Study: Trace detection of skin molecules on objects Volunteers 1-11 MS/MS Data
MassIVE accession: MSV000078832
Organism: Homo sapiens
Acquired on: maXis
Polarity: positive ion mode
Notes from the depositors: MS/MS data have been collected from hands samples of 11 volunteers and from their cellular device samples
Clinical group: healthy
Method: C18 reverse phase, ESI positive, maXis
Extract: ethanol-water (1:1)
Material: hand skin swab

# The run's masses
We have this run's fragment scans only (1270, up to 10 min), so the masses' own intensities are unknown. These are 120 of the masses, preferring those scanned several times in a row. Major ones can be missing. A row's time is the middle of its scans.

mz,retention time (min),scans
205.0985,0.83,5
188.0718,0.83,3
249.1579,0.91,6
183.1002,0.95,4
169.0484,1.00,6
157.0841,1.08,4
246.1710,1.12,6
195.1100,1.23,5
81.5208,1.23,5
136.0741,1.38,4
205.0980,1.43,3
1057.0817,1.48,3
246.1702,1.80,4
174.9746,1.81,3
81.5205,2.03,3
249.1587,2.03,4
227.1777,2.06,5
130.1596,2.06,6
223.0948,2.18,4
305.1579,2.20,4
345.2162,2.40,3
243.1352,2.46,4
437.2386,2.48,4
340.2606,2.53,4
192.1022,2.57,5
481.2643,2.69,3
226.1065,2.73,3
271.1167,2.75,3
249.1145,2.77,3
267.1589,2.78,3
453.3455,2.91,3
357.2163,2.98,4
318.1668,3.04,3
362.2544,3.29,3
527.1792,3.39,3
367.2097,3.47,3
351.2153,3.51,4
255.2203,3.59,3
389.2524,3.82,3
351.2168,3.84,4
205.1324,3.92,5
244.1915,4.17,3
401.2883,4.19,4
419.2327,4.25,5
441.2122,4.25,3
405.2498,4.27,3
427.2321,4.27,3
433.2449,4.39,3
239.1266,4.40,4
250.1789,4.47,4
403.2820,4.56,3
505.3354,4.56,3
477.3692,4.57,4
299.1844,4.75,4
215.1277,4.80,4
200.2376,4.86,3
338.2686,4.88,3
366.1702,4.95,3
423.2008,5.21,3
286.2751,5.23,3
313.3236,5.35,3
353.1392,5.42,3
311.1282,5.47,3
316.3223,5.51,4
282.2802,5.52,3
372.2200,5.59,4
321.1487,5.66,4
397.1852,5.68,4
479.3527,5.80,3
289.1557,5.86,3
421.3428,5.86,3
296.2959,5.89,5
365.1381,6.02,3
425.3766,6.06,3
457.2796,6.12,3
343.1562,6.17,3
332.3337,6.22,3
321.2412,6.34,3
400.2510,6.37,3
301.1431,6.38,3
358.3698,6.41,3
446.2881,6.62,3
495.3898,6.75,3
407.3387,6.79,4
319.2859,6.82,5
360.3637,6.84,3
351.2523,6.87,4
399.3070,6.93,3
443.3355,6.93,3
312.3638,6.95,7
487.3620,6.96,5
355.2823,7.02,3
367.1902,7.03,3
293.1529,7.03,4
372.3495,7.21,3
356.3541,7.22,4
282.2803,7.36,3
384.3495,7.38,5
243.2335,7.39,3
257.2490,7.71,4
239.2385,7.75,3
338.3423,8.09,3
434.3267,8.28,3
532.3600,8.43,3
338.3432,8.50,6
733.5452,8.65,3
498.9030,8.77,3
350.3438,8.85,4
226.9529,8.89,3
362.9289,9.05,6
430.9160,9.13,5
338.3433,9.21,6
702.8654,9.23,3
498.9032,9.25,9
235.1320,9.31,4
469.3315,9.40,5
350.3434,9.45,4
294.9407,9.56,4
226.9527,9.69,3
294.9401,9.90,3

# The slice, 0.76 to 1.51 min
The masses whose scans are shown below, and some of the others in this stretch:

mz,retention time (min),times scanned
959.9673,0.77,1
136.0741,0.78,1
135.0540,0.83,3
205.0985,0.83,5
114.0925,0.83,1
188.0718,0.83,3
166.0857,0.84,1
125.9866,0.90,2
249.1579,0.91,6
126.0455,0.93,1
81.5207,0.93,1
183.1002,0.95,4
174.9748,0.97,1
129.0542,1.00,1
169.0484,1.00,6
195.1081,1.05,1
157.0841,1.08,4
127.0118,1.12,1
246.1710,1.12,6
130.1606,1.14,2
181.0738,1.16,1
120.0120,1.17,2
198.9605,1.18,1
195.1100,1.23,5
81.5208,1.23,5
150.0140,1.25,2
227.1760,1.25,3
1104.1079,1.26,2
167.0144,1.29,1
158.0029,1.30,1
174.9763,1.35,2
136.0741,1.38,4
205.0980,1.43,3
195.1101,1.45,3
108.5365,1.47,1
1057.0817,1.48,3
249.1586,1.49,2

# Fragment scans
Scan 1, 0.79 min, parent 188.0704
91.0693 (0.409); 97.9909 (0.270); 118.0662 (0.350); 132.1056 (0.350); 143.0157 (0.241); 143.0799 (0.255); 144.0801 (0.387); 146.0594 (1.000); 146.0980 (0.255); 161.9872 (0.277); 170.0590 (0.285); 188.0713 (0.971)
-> Precursor loses H2O to 170.0590, CO2 to 144.0801. By mass alone: 144.0801 C10H10N+. Formula: undetermined. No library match.

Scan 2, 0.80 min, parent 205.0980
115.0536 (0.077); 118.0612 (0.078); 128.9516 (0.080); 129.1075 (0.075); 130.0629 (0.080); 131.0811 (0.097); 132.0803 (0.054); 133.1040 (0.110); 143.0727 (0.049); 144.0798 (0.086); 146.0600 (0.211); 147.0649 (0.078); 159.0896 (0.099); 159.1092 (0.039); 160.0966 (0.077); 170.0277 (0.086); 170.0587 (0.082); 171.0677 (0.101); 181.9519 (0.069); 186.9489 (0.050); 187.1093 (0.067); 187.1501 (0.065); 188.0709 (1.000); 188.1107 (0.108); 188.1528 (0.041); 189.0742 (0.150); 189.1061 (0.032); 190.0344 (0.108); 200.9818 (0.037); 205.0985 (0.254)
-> Likely formula C11H12N2O2 ([M+H]+, ion C11H13N2O2+). (p = 0.90). Likely class: Carboxylic acids and derivatives.
Annotated peaks: 115.0536 C9H7+ (loss of C2H6N2O2) | 132.0803 C9H10N+ (loss of C2H3NO2) | 144.0798 C10H10N+ (loss of CH3NO2) | 146.0600 C9H8NO+ (loss of C2H5NO) | 170.0587 C11H8NO+ (loss of H2O + NH3) | 171.0677 C11H9NO+• | 188.0709 C11H10NO2+ (loss of NH3) | 205.0985 C11H13N2O2+ precursor
Chance of each structure for C11H12N2O2 [M+H]+: Tryptophan, NC(Cc1c[nH]c2ccccc12)C(=O)O (0.24) | 2-(1H-indol-3-ylmethylamino)acetic acid, O=C(O)CNCc1c[nH]c2ccccc12 (0.10) | none of these (0.66)

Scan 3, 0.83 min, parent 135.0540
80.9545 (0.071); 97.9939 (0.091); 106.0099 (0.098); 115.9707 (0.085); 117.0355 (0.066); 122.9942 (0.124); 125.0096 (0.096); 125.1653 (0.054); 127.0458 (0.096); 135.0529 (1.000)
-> Ion formula C5H8N2NaO+; adduct and structure open. Another ion of the same compound would help confirm this.

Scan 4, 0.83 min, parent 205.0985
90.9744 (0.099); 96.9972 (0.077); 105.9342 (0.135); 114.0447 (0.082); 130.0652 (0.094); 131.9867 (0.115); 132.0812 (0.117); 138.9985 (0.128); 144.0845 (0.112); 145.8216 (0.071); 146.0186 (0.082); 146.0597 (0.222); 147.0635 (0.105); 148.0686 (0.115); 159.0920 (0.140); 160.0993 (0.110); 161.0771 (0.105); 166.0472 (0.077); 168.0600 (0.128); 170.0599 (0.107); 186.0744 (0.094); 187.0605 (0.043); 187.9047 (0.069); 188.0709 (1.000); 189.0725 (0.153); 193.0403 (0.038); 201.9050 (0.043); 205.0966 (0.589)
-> Likely formula C11H12N2O2 ([M+H]+, ion C11H13N2O2+). (p = 0.94). Likely class: Carboxylic acids and derivatives.
Annotated peaks: 130.0652 C9H8N+ (loss of C2H5NO2) | 132.0812 C9H10N+ (loss of C2H3NO2) | 146.0597 C9H8NO+ (loss of C2H5NO) | 159.0920 C10H11N2+ (loss of CH2O2) | 160.0993 C10H12N2+• | 170.0599 C11H8NO+ (loss of H2O + NH3) | 188.0709 C11H10NO2+ (loss of NH3) | 205.0966 C11H13N2O2+ precursor
Chance of each structure for C11H12N2O2 [M+H]+: Tryptophan, NC(Cc1c[nH]c2ccccc12)C(=O)O (0.24) | 2-(1H-indol-3-ylmethylamino)acetic acid, O=C(O)CNCc1c[nH]c2ccccc12 (0.08) | none of these (0.68)

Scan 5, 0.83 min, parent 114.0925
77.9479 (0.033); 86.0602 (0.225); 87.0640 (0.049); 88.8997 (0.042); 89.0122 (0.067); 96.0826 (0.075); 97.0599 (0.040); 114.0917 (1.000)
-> Likely formula C6H11NO ([M+H]+, ion C6H12NO+).

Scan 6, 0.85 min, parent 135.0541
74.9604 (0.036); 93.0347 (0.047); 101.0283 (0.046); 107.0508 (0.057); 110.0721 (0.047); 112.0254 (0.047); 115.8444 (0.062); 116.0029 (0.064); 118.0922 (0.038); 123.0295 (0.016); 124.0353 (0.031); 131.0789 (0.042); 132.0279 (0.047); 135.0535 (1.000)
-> Best ion formula, uncertain: C5H8N2NaO+. Another ion of the same compound would help confirm this.

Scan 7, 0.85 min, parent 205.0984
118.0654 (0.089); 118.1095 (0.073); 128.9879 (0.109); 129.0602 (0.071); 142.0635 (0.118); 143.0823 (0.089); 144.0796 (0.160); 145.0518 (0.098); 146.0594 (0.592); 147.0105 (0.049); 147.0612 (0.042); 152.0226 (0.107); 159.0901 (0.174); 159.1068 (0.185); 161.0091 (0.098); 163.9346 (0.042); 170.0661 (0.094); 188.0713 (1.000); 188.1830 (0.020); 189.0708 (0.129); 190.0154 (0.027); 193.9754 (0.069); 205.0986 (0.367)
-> Likely Tryptophan, NC(Cc1c[nH]c2ccccc12)C(=O)O (C11H12N2O2, [M+H]+). This scan alone may not settle the call. (p = 0.87).
Annotated peaks: 118.0654 C8H8N+ (loss of C3H5NO2) | 144.0796 C10H10N+ (loss of CH3NO2) | 146.0594 C9H8NO+ (loss of C2H5NO) | 188.0713 C11H10NO2+ (loss of NH3) | 205.0986 C11H13N2O2+ precursor
Chance of each structure for C11H12N2O2 [M+H]+: Tryptophan, NC(Cc1c[nH]c2ccccc12)C(=O)O (0.87) | none of these (0.13)

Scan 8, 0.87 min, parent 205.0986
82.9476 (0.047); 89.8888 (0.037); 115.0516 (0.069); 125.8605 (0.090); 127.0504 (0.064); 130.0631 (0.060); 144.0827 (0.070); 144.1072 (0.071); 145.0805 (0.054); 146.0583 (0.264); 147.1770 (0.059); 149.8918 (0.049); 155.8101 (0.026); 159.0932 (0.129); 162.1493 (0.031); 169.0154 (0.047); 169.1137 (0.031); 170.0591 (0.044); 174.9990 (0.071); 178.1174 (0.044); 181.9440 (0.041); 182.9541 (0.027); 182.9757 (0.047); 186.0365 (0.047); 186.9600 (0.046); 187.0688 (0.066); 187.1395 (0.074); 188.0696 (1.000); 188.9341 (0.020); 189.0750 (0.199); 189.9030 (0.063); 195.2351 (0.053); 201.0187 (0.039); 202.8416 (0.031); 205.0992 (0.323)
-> Likely formula C11H12N2O2 ([M+H]+, ion C11H13N2O2+). (p = 0.94).
Annotated peaks: 127.0504 C5H7N2O2+ (loss of C6H6) | 170.0591 C11H8NO+ (loss of H2O + NH3) | 188.0696 C11H10NO2+ (loss of NH3) | 205.0992 C11H13N2O2+ precursor
Chance of each structure for C11H12N2O2 [M+H]+: Tryptophan, NC(Cc1c[nH]c2ccccc12)C(=O)O (0.21) | 2-(1H-indol-3-ylmethylamino)acetic acid, O=C(O)CNCc1c[nH]c2ccccc12 (0.14) | none of these (0.65)

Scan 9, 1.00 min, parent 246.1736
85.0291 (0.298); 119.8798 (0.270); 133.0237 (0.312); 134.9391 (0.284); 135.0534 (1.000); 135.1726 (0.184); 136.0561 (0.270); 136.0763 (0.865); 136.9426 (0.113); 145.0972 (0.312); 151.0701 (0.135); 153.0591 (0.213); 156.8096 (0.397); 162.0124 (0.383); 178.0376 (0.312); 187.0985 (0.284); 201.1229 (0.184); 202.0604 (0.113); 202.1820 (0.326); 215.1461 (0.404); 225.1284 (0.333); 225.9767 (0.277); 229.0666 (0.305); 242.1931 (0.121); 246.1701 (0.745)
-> Precursor loses CO2 to 202.1820, C3H9N to 187.0985. Formula: undetermined. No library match.

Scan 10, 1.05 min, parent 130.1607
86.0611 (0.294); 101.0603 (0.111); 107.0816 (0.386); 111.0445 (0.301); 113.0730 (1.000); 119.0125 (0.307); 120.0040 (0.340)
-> Formula: undetermined. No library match.

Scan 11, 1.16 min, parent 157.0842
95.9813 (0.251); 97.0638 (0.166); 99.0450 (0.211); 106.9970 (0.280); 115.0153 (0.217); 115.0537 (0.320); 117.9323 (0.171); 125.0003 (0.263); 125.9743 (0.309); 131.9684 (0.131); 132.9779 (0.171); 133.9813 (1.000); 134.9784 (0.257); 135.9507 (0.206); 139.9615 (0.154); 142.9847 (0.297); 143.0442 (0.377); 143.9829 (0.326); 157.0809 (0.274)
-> By mass alone: 99.0450 C5H7O2+. Formula: undetermined. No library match.

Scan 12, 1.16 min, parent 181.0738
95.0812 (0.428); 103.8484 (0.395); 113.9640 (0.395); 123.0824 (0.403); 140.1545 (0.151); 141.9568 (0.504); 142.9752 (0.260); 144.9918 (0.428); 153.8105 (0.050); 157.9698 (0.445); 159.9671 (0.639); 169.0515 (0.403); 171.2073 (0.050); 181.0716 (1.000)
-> Best ion formula, uncertain: C7H9N4O2+. The call may need more than this one scan. Some main peaks are unassigned, so the spectrum may be mixed.

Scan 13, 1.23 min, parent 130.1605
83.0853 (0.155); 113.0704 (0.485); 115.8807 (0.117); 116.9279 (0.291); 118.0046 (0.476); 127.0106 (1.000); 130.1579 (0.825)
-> Best ion formula, uncertain: C8H20N+. Some main peaks are unassigned, so the spectrum may be mixed.

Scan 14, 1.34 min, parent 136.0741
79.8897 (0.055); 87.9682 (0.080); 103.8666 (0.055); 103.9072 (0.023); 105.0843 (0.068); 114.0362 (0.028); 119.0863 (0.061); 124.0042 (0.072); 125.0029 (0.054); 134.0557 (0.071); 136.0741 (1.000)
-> Best ion formula, uncertain: C6H11NNaO+. Another ion of the same compound would help confirm this.

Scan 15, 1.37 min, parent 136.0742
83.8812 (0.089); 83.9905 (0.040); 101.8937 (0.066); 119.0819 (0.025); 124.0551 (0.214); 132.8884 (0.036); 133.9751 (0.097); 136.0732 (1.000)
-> Best ion formula, uncertain: C6H11NNaO+. Another ion of the same compound would help confirm this.

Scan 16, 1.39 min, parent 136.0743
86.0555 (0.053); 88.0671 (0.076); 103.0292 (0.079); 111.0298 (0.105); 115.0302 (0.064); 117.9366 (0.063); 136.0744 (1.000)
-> Best ion formula, uncertain: C6H11NNaO+. Another ion of the same compound would help confirm this.

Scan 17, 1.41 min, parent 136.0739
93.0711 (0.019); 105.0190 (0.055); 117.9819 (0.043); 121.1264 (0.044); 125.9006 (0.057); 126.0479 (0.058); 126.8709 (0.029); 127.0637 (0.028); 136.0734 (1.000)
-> Best ion formula, uncertain: C6H11NNaO+. Another ion of the same compound would help confirm this.

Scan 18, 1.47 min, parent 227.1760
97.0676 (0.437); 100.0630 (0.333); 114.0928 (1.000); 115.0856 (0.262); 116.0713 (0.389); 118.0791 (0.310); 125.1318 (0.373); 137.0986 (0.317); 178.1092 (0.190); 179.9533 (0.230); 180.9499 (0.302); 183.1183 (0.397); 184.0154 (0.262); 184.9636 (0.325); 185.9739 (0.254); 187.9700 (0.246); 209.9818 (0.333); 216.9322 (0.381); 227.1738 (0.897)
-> Best ion formula, uncertain: C12H23N2O2+. This scan alone may not settle the call.

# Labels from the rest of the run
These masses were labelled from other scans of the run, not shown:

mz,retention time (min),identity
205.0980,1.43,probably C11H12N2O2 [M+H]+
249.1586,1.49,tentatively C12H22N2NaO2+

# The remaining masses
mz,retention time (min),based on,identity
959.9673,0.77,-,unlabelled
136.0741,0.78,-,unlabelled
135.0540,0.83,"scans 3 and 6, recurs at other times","probably C5H8N2NaO+ (perhaps background, or a peak's tail)"
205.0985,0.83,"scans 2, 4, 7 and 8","likely Tryptophan, C11H12N2O2 [M+H]+"
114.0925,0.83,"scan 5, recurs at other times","probably C6H11NO [M+H]+ (perhaps background, or a peak's tail)"
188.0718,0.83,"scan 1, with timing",probably [M+H-NH3]+ of the molecule that gives 205.0985 (likely Tryptophan)
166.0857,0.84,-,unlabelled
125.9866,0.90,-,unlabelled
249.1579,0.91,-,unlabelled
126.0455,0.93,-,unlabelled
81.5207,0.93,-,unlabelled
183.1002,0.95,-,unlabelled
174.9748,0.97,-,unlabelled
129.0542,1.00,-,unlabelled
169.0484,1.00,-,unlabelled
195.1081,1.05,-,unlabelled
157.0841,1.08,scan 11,unlabelled
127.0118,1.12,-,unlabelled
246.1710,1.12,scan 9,unlabelled
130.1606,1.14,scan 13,tentatively C8H20N+ (the spectrum may be mixed)
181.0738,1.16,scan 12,tentatively C7H9N4O2+ (the spectrum may be mixed)
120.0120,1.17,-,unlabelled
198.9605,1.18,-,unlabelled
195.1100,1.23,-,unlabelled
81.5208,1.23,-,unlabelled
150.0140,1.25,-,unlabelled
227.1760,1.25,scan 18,tentatively C12H23N2O2+
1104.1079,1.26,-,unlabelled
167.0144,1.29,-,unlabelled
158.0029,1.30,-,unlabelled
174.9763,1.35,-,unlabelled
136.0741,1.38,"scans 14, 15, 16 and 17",tentatively C6H11NNaO+
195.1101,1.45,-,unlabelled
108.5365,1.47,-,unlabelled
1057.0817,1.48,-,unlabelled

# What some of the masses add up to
- At 0.83 min, 2 masses probably come from one molecule, likely Tryptophan (C11H12N2O2): 205.0985 [M+H]+ and 188.0718 [M+H-NH3]+.